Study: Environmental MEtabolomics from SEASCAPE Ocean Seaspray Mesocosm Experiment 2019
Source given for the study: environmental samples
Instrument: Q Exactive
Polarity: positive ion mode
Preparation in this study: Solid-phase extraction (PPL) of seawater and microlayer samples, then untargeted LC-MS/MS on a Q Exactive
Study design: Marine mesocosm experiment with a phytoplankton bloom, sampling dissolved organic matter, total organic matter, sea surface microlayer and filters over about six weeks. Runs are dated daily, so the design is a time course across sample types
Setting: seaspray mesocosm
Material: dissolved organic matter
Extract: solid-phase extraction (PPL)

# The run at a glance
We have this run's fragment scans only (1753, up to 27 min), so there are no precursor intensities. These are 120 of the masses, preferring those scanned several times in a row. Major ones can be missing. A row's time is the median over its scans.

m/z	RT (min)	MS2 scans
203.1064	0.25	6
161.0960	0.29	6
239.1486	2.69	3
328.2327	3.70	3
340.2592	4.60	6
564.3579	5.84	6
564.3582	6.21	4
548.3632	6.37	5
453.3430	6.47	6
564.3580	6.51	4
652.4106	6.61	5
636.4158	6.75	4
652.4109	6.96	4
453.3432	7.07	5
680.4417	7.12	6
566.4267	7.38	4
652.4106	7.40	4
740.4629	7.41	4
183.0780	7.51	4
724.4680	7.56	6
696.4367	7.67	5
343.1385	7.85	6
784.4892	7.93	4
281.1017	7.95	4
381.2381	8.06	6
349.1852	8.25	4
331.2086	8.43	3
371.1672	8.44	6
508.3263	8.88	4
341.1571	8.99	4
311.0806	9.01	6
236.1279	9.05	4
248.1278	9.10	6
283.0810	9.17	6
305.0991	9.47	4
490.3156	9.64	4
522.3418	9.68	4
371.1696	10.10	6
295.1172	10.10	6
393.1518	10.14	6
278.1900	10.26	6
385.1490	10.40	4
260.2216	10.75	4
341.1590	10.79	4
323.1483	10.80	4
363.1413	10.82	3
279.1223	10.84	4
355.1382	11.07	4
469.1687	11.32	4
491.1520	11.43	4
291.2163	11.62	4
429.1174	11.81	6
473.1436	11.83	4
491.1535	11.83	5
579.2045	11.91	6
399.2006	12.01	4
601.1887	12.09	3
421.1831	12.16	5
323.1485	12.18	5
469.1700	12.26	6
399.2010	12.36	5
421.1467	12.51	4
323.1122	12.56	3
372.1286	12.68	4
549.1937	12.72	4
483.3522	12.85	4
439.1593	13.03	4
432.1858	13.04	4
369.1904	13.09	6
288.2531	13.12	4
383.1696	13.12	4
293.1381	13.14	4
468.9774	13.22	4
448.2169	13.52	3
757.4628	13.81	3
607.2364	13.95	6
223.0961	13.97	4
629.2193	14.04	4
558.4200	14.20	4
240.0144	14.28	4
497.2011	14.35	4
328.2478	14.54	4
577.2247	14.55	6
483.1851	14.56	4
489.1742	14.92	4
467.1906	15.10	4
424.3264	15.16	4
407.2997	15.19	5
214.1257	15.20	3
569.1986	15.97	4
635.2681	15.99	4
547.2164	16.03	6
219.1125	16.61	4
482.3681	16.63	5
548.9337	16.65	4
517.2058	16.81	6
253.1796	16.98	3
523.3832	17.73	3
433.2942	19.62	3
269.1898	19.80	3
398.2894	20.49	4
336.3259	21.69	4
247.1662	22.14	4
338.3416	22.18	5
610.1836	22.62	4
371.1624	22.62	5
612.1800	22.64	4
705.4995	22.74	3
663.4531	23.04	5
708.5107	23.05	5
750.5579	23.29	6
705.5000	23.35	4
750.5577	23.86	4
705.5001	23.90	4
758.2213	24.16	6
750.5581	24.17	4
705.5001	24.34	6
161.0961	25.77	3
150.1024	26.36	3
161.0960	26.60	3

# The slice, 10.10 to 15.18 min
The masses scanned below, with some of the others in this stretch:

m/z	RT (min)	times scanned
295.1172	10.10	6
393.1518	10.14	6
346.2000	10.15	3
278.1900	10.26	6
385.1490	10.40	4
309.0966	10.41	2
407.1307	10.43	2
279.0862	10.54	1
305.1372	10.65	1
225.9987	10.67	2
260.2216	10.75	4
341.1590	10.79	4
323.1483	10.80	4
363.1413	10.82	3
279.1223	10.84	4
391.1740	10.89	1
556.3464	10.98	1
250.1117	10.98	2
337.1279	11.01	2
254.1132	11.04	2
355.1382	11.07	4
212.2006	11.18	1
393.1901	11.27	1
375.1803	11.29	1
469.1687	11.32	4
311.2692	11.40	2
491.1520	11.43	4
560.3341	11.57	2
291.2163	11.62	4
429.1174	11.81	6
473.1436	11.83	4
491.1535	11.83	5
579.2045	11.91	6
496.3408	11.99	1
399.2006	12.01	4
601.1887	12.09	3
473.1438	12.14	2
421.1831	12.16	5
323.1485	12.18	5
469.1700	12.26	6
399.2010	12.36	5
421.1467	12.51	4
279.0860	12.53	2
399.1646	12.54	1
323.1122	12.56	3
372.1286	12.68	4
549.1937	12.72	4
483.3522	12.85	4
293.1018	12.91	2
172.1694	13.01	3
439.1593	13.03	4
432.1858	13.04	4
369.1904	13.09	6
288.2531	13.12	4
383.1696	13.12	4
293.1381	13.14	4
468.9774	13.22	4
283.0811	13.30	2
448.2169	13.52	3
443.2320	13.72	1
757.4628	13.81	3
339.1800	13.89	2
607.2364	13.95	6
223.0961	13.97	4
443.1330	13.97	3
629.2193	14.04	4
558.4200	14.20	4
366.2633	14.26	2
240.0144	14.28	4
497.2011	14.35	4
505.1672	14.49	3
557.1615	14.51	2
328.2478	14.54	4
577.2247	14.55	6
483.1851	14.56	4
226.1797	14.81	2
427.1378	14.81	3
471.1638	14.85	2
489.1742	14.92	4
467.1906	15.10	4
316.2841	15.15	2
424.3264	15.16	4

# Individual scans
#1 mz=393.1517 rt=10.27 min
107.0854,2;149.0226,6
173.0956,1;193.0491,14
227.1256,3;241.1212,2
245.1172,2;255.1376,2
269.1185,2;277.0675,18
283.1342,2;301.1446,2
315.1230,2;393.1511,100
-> Ion formula probably C18H26NaO8+. Confidence 0.63.
Fragment ions: 107.0854 C8H11+ | 149.0226 C8H5O3+ | 173.0956 C12H13O+ | 193.0491 C10H9O4+ | 227.1256 C10H20NaO4+ (loss of C8H6O4) | 241.1212 C16H17O2+ | 245.1172 C15H17O3+ | 255.1376 C17H19O2+ | 277.0675 C12H14NaO6+ (loss of C6H12O2) | 315.1230 C18H19O5+ | 393.1511 precursor

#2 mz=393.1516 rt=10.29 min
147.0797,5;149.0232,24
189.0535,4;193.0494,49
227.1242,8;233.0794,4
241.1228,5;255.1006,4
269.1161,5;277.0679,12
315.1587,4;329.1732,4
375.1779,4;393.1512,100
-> Ion formula probably C18H26NaO8+. Confidence 0.58.
Fragment ions: 147.0797 C10H11O+ | 149.0232 C8H5O3+ | 189.0535 C11H9O3+ | 193.0494 C10H9O4+ | 227.1242 C10H20NaO4+ (loss of C8H6O4) | 241.1228 C16H17O2+ | 255.1006 C16H15O3+ | 269.1161 C17H17O3+ | 277.0679 C12H14NaO6+ (loss of C6H12O2) | 393.1512 precursor

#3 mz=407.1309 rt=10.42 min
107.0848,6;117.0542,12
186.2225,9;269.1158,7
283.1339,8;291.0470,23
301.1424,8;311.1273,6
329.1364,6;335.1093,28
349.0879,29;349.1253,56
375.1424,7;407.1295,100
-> Ion formula probably C18H24NaO9+. This scan alone may not settle the call. Confidence 0.71.
Fragment ions: 107.0848 C8H11+ | 117.0542 C5H9O3+ | 269.1158 C17H17O3+ | 291.0470 C12H12NaO7+ (loss of C6H12O2) | 329.1364 C17H22NaO5+ (loss of CH2O4) | 335.1093 C15H20NaO7+ (loss of C3H4O2) | 349.0879 C15H18NaO8+ (loss of C3H6O) | 349.1253 C16H22NaO7+ (loss of C2H2O2) | 407.1295 precursor

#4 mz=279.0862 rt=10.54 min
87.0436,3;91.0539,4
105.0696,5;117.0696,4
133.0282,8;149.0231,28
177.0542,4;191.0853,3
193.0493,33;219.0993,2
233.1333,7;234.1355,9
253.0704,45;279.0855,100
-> Ion formula probably C14H15O6+. Confidence 0.53.
Fragment ions: 87.0436 C4H7O2+ (loss of C10H8O4) | 91.0539 C7H7+ (loss of C7H8O6) | 105.0696 C8H9+ (loss of C6H6O6) | 117.0696 C9H9+ (loss of C5H6O6) | 133.0282 C8H5O2+ (loss of C6H10O4) | 149.0231 C8H5O3+ (loss of C6H10O3) | 177.0542 C10H9O3+ (loss of C4H6O3) | 193.0493 C10H9O4+ (loss of C4H6O2) | 253.0704 C12H13O6+ (loss of C2H2) | 279.0855 precursor

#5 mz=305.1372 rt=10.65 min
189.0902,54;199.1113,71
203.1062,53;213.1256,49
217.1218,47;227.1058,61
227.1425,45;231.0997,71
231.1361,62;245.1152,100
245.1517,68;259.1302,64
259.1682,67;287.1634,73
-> Ion formula probably C17H21O5+. This scan alone may not settle the call.

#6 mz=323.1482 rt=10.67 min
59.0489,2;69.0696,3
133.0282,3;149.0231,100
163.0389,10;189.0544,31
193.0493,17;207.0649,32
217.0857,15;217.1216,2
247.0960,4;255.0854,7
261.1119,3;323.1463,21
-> Ion C17H23O6+, likely [M+H]+ of C17H22O6; structure open. Confidence 0.83. Likely class: Benzene and substituted derivatives.
Fragment ions: 149.0231 C8H5O3+ (loss of C9H18O3) | 163.0389 C9H7O3+ (loss of C8H16O3) | 189.0544 C11H9O3+ (loss of C6H14O3) | 193.0493 C10H9O4+ (loss of C7H14O2) | 207.0649 C11H11O4+ (loss of C6H12O2) | 217.0857 C13H13O3+ (loss of C4H10O3) | 255.0854 C12H15O6+ (loss of C5H8) | 323.1463 precursor

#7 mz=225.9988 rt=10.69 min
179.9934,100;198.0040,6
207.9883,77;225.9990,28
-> [M+H]+ of C9H7NO2S2, probably 2-(1,3-benzothiazol-2-ylsulfanyl)acetic acid, O=C(O)CSc1nc2ccccc2s1. Confidence 0.79. Likely class: Benzothiazoles.
Structure candidates for C9H7NO2S2 [M+H]+, most likely first: 2-(1,3-benzothiazol-2-ylsulfanyl)acetic acid, O=C(O)CSc1nc2ccccc2s1, p=79% | not listed, p=21%
Fragment ions: 179.9934 C8H6NS2+ (loss of CH2O2) | 198.0040 C8H8NOS2+ (loss of CO) | 207.9883 C9H6NOS2+ (loss of H2O) | 225.9990 precursor

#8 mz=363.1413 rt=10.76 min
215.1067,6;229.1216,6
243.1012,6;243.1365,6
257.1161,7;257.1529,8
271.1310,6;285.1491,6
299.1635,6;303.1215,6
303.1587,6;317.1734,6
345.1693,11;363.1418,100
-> Ion formula probably C17H24NaO7+. This scan alone may not settle the call. Confidence 0.68.
Fragment ions: 215.1067 C14H15O2+ | 229.1216 C15H17O2+ | 243.1012 C15H15O3+ | 257.1161 C16H17O3+ | 303.1215 C17H19O5+ | 363.1418 precursor

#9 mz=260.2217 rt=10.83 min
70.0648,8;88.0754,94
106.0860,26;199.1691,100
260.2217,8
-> Ion C14H30NO3+, likely [M+H]+ of C14H29NO3; structure open. Confidence 1.00. Likely class: Fatty Acyls.
Fragment ions: 70.0648 C4H8N+ (loss of C10H22O3) | 88.0754 C4H10NO+ (loss of C10H20O2) | 106.0860 C4H12NO2+ (loss of C10H18O) | 199.1691 C12H23O2+ (loss of C2H7NO) | 260.2217 precursor

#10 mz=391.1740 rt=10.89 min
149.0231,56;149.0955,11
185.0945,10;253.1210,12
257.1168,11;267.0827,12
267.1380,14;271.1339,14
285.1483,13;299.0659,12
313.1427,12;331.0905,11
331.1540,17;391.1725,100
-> Ion formula probably C21H27O7+. Confidence 0.89.
Structure candidates for C21H26O7 [M+H]+, most likely first: Salvinorin B, COC(=O)C1CC(O)C(=O)C2C1(C)CCC1C(=O)OC(c3ccoc3)CC12C, p=46% | not listed, p=54%
Fragment ions: 149.0231 C8H5O3+ | 149.0955 C10H13O+ | 253.1210 C17H17O2+ (loss of C4H10O5) | 257.1168 C16H17O3+ (loss of C5H10O4) | 267.1380 C18H19O2+ (loss of C3H8O5) | 285.1483 C18H21O3+ (loss of C3H6O4) | 313.1427 C19H21O4+ (loss of C2H6O3) | 331.1540 C19H23O5+ (loss of C2H4O2) | 391.1725 precursor

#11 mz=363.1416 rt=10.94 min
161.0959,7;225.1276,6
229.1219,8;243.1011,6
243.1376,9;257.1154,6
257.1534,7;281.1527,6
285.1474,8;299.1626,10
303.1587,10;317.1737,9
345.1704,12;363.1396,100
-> Likely calcium adduct ion: CaC17H27N2O2S+. Confidence 0.65.

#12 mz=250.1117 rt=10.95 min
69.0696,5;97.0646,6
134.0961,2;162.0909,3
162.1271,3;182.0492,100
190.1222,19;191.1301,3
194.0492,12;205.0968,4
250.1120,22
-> [M+H]+ of C11H15N5S, probably N-(3-methylbut-2-enyl)-2-methylsulfanyl-7H-purin-6-amine, CSc1nc(NCC=C(C)C)c2[nH]cnc2n1. Confidence 0.75.
Structure candidates for C11H15N5S [M+H]+, most likely first: N-(3-methylbut-2-enyl)-2-methylsulfanyl-7H-purin-6-amine, CSc1nc(NCC=C(C)C)c2[nH]cnc2n1, p=75% | not listed, p=25%
Fragment ions: 69.0696 C5H9+ (*CC=C(C)C) | 182.0492 C6H8N5S+ (*Nc1nc(SC)nc2nc[nH]c12) | 194.0492 C7H8N5S+ (*CNc1nc(SC)nc2nc[nH]c12) | 250.1120 precursor

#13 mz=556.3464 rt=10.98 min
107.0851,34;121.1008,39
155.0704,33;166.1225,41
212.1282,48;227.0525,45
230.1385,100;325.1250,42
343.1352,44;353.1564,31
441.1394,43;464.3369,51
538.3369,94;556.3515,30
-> Ion formula C29H50NO9+; adduct and structure open. Confidence 0.98.
Fragment ions: 107.0851 C8H11+ | 121.1008 C9H13+ | 155.0704 C8H11O3+ | 166.1225 C10H16NO+ | 212.1282 C11H18NO3+ | 230.1385 C11H20NO4+ | 464.3369 C27H46NO5+ (loss of C2H4O4) | 538.3369 C29H48NO8+ (loss of H2O) | 556.3515 precursor

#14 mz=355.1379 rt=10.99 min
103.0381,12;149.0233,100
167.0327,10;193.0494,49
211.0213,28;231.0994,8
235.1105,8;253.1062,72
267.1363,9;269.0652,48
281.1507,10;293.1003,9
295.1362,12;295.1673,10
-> Ion C17H23O8+, likely [M+H]+ of C17H22O8; structure open. This scan alone may not settle the call. Confidence 0.83.
Fragment ions: 103.0381 C4H7O3+ | 149.0233 C8H5O3+ | 167.0327 C8H7O4+ (loss of C9H16O4) | 193.0494 C10H9O4+ (loss of C7H14O4) | 253.1062 C13H17O5+ (loss of C4H6O3) | 269.0652 C12H13O7+ (loss of C5H10O)

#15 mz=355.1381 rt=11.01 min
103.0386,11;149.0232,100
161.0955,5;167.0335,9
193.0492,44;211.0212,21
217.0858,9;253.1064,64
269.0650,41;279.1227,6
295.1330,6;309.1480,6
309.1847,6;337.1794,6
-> Ion C17H23O8+, likely [M+H]+ of C17H22O8; structure open. Confidence 0.87. Likely class: Benzene and substituted derivatives.
Fragment ions: 103.0386 C4H7O3+ | 149.0232 C8H5O3+ | 161.0955 C11H13O+ (loss of C6H10O7) | 167.0335 C8H7O4+ (loss of C9H16O4) | 193.0492 C10H9O4+ (loss of C7H14O4) | 217.0858 C13H13O3+ (loss of C4H10O5) | 253.1064 C13H17O5+ (loss of C4H6O3) | 269.0650 C12H13O7+ (loss of C5H10O) | 279.1227 C15H19O5+ (loss of C2H4O3)

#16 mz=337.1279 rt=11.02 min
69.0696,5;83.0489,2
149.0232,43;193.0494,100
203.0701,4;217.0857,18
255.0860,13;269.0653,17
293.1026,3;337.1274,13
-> Ion C17H21O7+, likely [M+H]+ of C17H20O7; structure open. Confidence 0.75. Likely class: Benzene and substituted derivatives.
Fragment ions: 69.0696 C5H9+ | 149.0232 C8H5O3+ (loss of C9H16O4) | 193.0494 C10H9O4+ (loss of C7H12O3) | 203.0701 C12H11O3+ (loss of C5H10O4) | 217.0857 C13H13O3+ (loss of C4H8O4) | 255.0860 C12H15O6+ (loss of C5H6O) | 269.0653 C12H13O7+ (loss of C5H8) | 337.1274 precursor

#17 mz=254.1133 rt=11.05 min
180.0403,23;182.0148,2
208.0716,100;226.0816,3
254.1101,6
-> Ion C11H16N3O4+, likely [M+H]+ of C11H15N3O4; structure open. Confidence 0.75.
Structure candidates for C11H15N3O4 [M+H]+, most likely first: diethyl 2-[(1H-pyrazol-5-ylamino)methylidene]propanedioate, CCOC(=O)C(=CNc1ccn[nH]1)C(=O)OCC, p=6% | diethyl 2,6-diaminopyridine-3,5-dicarboxylate, CCOC(=O)c1cc(C(=O)OCC)c(N)nc1N, p=5% | not listed, p=89%
Fragment ions: 180.0403 C7H6N3O3+ (loss of C4H10O) | 208.0716 C9H10N3O3+ (loss of C2H6O) | 254.1101 precursor

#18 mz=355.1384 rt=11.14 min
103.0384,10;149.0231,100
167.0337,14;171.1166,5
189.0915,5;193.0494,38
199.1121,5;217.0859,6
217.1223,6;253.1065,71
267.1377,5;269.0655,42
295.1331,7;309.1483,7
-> Ion C17H23O8+, likely [M+H]+ of C17H22O8; structure open. Confidence 0.86. Likely class: Benzene and substituted derivatives.
Fragment ions: 103.0384 C4H7O3+ | 149.0231 C8H5O3+ | 167.0337 C8H7O4+ (loss of C9H16O4) | 171.1166 C13H15+ (loss of C4H8O8) | 189.0915 C12H13O2+ (loss of C5H10O6) | 193.0494 C10H9O4+ (loss of C7H14O4) | 199.1121 C14H15O+ (loss of C3H8O7) | 217.0859 C13H13O3+ (loss of C4H10O5) | 217.1223 C14H17O2+ (loss of C3H6O6) | 253.1065 C13H17O5+ (loss of C4H6O3) | 269.0655 C12H13O7+ (loss of C5H10O)

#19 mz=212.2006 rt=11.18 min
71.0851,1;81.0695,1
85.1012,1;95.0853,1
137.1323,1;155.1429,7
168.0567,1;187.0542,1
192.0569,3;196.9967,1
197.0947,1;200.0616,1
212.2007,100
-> Ion formula C13H26NO+; adduct and structure open. Confidence 1.00.
Fragment ions: 71.0851 C5H11+ (loss of C8H15NO) | 81.0695 C6H9+ (loss of C7H17NO) | 85.1012 C6H13+ (loss of C7H13NO) | 95.0853 C7H11+ (loss of C6H15NO) | 137.1323 C10H17+ (loss of C3H9NO) | 155.1429 C10H19O+ (loss of C3H7N) | 212.2007 precursor

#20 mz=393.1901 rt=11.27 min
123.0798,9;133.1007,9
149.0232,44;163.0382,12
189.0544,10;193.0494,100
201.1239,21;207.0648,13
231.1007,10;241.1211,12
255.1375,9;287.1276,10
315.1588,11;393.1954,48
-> Ion formula probably C21H29O7+. Confidence 0.84.
Fragment ions: 123.0798 C8H11O+ | 133.1007 C10H13+ | 149.0232 C8H5O3+ | 163.0382 C9H7O3+ | 189.0544 C11H9O3+ | 193.0494 C10H9O4+ | 207.0648 C11H11O4+ (loss of C10H18O3) | 231.1007 C14H15O3+ (loss of C7H14O4) | 241.1211 C16H17O2+ (loss of C5H12O5) | 255.1375 C17H19O2+ (loss of C4H10O5) | 287.1276 C17H19O4+ (loss of C4H10O3) | 315.1588 C19H23O4+ (loss of C2H6O3)

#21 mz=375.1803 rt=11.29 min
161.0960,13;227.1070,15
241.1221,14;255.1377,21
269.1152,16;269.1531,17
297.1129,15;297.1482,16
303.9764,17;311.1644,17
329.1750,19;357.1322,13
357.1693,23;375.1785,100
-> Ion formula probably C21H27O6+. Confidence 0.88.
Fragment ions: 161.0960 C11H13O+ | 227.1070 C15H15O2+ (loss of C6H12O4) | 241.1221 C16H17O2+ (loss of C5H10O4) | 255.1377 C17H19O2+ (loss of C4H8O4) | 269.1531 C18H21O2+ (loss of C3H6O4) | 297.1482 C19H21O3+ (loss of C2H6O3) | 311.1644 C20H23O3+ (loss of CH2O2 + H2O) | 329.1750 C20H25O4+ (loss of CH2O2) | 357.1693 C21H25O5+ (loss of H2O) | 375.1785 precursor

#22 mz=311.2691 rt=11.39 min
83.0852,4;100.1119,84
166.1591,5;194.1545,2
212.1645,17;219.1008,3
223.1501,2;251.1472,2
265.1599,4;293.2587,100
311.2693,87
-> Tentatively 1,8-diazacycloicosane-9,20-dione, O=C1CCCCCCCCCCC(=O)NCCCCCCN1 (C18H34N2O2, [M+H]+). Confidence 0.52.
Structure candidates for C18H34N2O2 [M+H]+, most likely first: 1,8-diazacycloicosane-9,20-dione, O=C1CCCCCCCCCCC(=O)NCCCCCCN1, p=52% | not listed, p=48%
Fragment ions: 83.0852 C6H11+ | 100.1119 C6H14N+ | 166.1591 C11H20N+ (loss of C7H15NO2) | 212.1645 C12H22NO2+ (loss of C6H13N) | 293.2587 C18H33N2O+ (loss of H2O) | 311.2693 precursor

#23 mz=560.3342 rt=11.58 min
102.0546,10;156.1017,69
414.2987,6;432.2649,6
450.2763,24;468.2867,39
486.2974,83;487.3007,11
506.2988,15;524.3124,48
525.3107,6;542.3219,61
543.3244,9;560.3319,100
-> Ranked ion formulas (unconfirmed): C28H51NO8P+, score 0.85; C33H47NNaO5+, score 0.09. The first would be C28H50NO8P as [M+H]+. Assuming C28H51NO8P+: assigned product ions: 542.3219 C28H49NO7P+, 524.3124 C28H47NO6P+, 486.2974 C25H45NO6P+, 468.2867 C25H43NO5P+, 450.2763 C25H41NO4P+, 432.2649 C25H39NO3P+, 414.2987 C26H40NO3+, 156.1017 C8H14NO2+, 102.0546 C4H8NO2+. Neutral losses: 2 H2O to 524.3124.

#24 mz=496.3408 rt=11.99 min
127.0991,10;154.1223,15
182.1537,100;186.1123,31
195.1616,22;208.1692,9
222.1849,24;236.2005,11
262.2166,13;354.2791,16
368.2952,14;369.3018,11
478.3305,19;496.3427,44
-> Ion formula C31H46NO4+; adduct and structure open. Confidence 0.91.
Fragment ions: 154.1223 C9H16NO+ | 182.1537 C11H20NO+ | 186.1123 C9H16NO3+ | 208.1692 C13H22NO+ | 222.1849 C14H24NO+ | 236.2005 C15H26NO+ | 262.2166 C17H28NO+ | 354.2791 C24H36NO+ (loss of C7H10O3) | 368.2952 C25H38NO+ (loss of C6H8O3) | 369.3018 C25H39NO+• | 478.3305 C31H44NO3+ (loss of H2O) | 496.3427 precursor

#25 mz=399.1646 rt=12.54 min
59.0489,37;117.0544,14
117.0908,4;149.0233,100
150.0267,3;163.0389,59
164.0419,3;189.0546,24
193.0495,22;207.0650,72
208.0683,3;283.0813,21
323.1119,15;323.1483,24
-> Ion formula probably C19H27O9+. Confidence 0.75.
Fragment ions: 59.0489 C3H7O+ | 117.0544 C5H9O3+ | 117.0908 C6H13O2+ | 149.0233 C8H5O3+ | 163.0389 C9H7O3+ | 189.0546 C11H9O3+ | 193.0495 C10H9O4+ | 207.0650 C11H11O4+ (loss of C8H16O5) | 283.0813 C13H15O7+ (loss of C6H12O2) | 323.1119 C16H19O7+ (loss of C3H8O2) | 323.1483 C17H23O6+ (loss of C2H4O3)

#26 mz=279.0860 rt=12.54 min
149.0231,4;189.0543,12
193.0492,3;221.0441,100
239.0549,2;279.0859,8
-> Ion formula C14H15O6+; adduct and structure open. Confidence 0.99. Likely class: Benzene and substituted derivatives.
Fragment ions: 149.0231 C8H5O3+ (loss of C6H10O3) | 189.0543 C11H9O3+ (loss of C3H6O3) | 221.0441 C11H9O5+ (loss of C3H6O) | 279.0859 precursor

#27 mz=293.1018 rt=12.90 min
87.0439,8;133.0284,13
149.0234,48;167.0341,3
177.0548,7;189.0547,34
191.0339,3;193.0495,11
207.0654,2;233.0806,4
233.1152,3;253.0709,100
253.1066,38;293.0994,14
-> Ion formula C15H17O6+; adduct and structure open. Confidence 0.98.
Fragment ions: 87.0439 C4H7O2+ | 133.0284 C8H5O2+ (loss of C7H12O4) | 149.0234 C8H5O3+ (loss of C7H12O3) | 177.0548 C10H9O3+ (loss of C5H8O3) | 189.0547 C11H9O3+ (loss of C4H8O3) | 193.0495 C10H9O4+ (loss of C5H8O2) | 233.0806 C13H13O4+ (loss of C2H4O2) | 253.0709 C12H13O6+ (loss of C3H4) | 293.0994 precursor

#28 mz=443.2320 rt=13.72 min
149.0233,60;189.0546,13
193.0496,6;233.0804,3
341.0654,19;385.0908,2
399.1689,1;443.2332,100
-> Ion formula C28H31N2O3+; adduct and structure open. Confidence 0.98. Likely class: Benzopyrans.
Fragment ions: 149.0233 C8H5O3+ | 189.0546 C11H9O3+ | 443.2332 precursor

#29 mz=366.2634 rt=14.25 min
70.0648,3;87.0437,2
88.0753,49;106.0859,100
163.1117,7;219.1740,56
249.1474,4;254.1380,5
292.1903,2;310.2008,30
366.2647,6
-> Ion C21H36NO4+, likely [M+H]+ of C21H35NO4; structure open. Confidence 0.96.
Structure candidates for C21H35NO4 [M+H]+, most likely first: CC(C)(C)c1cc(CCC(=O)N(CCO)CCO)cc(C(C)(C)C)c1O, p=17% | CC(C)(C)c1cc(CCC(=O)OCCNCCO)cc(C(C)(C)C)c1O (in silico), p=13% | not listed, p=70%
Fragment ions: 88.0753 C4H10NO+ | 106.0859 C4H12NO2+ | 163.1117 C11H15O+ | 219.1740 C15H23O+ (loss of C6H13NO3) | 249.1474 C15H21O3+ (loss of C6H15NO) | 254.1380 C13H20NO4+ (loss of C8H16) | 310.2008 C17H28NO4+ (loss of C4H8) | 366.2647 precursor

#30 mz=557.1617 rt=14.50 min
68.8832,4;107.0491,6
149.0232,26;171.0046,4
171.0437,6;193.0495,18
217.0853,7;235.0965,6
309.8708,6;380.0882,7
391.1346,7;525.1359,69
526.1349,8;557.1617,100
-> Ion C26H30NaO12+, likely [M+Na]+ of C26H30O12; structure open. Confidence 0.94.
Fragment ions: 107.0491 C7H7O+ | 149.0232 C8H5O3+ | 171.0437 C11H7O2+ | 193.0495 C10H9O4+ | 217.0853 C13H13O3+ | 235.0965 C13H15O4+ | 391.1346 C18H24NaO8+ (loss of C8H6O4) | 525.1359 C25H26NaO11+ (loss of CH4O) | 557.1617 precursor

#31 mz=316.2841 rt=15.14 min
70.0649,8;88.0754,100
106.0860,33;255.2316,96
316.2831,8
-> [M+H]+ of C18H37NO3; probably N,N-bis(2-hydroxyethyl)tetradecanamide, CCCCCCCCCCCCCC(=O)N(CCO)CCO or a near isomer. Confidence 0.72. Likely class: Fatty Acyls.
Fragment ions: 70.0649 C4H8N+ | 88.0754 C4H10NO+ | 106.0860 C4H12NO2+ | 255.2316 C16H31O2+ (loss of C2H7NO) | 316.2831 precursor

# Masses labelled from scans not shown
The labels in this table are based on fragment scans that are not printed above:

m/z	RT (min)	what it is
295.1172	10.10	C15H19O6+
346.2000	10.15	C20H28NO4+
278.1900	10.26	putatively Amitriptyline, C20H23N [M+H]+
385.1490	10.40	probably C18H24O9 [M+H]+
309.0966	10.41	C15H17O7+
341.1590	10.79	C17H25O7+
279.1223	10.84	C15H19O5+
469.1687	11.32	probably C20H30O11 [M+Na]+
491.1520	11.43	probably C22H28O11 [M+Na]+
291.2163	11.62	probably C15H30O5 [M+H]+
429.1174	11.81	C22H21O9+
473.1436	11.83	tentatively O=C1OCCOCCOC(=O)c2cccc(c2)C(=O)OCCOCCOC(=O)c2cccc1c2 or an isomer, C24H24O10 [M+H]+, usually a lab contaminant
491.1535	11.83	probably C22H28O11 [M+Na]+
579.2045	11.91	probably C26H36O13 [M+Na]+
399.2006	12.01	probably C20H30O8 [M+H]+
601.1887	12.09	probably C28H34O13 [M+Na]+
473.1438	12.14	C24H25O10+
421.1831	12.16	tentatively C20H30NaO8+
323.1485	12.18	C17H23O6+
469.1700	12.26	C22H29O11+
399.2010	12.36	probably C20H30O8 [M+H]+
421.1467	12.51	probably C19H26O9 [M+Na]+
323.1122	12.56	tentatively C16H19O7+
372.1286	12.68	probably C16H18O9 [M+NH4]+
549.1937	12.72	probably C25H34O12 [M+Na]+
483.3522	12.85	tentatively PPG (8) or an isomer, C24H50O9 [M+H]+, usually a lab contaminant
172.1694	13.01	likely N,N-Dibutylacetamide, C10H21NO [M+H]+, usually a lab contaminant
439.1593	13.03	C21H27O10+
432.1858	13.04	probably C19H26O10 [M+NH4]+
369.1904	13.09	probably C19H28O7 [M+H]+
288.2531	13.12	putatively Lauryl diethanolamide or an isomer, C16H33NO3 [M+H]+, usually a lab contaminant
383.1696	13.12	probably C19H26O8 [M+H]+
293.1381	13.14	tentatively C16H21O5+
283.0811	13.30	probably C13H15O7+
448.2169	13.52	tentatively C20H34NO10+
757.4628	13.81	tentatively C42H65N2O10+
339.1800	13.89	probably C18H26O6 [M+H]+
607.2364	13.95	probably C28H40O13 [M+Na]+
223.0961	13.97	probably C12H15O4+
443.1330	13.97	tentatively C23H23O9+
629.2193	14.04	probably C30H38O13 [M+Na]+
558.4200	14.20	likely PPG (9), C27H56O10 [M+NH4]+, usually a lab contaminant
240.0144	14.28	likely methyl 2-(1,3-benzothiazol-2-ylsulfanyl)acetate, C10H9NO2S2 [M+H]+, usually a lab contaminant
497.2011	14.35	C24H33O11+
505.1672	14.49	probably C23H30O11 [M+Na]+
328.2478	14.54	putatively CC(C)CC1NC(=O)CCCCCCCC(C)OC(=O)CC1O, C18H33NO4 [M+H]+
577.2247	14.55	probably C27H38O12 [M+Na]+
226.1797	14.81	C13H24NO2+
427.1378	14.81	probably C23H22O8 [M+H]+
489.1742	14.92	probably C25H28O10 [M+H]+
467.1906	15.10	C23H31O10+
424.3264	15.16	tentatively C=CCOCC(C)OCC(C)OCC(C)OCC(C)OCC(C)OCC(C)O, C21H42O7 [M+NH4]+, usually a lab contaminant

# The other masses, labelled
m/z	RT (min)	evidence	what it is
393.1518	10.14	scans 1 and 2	tentatively C18H26NaO8+
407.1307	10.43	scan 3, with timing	probably [M+Na]+ of the molecule that gives 385.1490 (C18H24O9)
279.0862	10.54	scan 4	tentatively C14H15O6+
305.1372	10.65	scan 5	tentatively C17H21O5+
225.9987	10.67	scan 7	likely 2-(1,3-benzothiazol-2-ylsulfanyl)acetic acid, C9H7NO2S2 [M+H]+, usually a lab contaminant
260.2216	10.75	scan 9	probably C14H29NO3 [M+H]+
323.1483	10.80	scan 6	probably C17H22O6 [M+H]+
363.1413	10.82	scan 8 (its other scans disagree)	tentatively C17H24NaO7+
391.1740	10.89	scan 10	tentatively C21H27O7+
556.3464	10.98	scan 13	C29H50NO9+
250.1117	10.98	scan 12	likely N-(3-methylbut-2-enyl)-2-methylsulfanyl-7H-purin-6-amine, C11H15N5S [M+H]+
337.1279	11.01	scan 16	probably C17H20O7 [M+H]+
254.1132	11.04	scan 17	probably C11H15N3O4 [M+H]+
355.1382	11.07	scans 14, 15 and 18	probably C17H22O8 [M+H]+
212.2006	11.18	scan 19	C13H26NO+
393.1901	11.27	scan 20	tentatively C21H29O7+
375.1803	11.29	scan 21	tentatively C21H27O6+
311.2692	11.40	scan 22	tentatively 1,8-diazacycloicosane-9,20-dione, C18H34N2O2 [M+H]+, usually a lab contaminant
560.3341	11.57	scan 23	no label
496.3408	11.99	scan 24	C31H46NO4+
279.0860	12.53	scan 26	C14H15O6+
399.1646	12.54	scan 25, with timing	probably [M+H]+ of the molecule that gives 421.1467 (C19H26O9)
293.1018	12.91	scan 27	C15H17O6+
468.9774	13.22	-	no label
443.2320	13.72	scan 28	C28H31N2O3+
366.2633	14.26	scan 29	probably C21H35NO4 [M+H]+
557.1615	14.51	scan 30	probably C26H30O12 [M+Na]+
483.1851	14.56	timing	probably [M+H]+ of the molecule that gives 505.1672 (C23H30O11)
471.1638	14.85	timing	probably [M+H-H2O]+ of the molecule that gives 489.1742 (C25H28O10)
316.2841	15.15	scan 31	likely N,N-bis(2-hydroxyethyl)tetradecanamide or an isomer, C18H37NO3 [M+H]+, usually a lab contaminant

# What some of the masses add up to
- At 10.40 min, 2 masses probably come from one molecule, C18H24O9: 385.1490 [M+H]+ and 407.1307 [M+Na]+.
- At 12.51 min, 2 masses probably come from one molecule, C19H26O9: 421.1467 [M+Na]+ and 399.1646 [M+H]+.
- At 14.49 min, 2 masses probably come from one molecule, C23H30O11: 505.1672 [M+Na]+ and 483.1851 [M+H]+.
- At 14.92 min, 2 masses probably come from one molecule, C25H28O10: 489.1742 [M+H]+ and 471.1638 [M+H-H2O]+.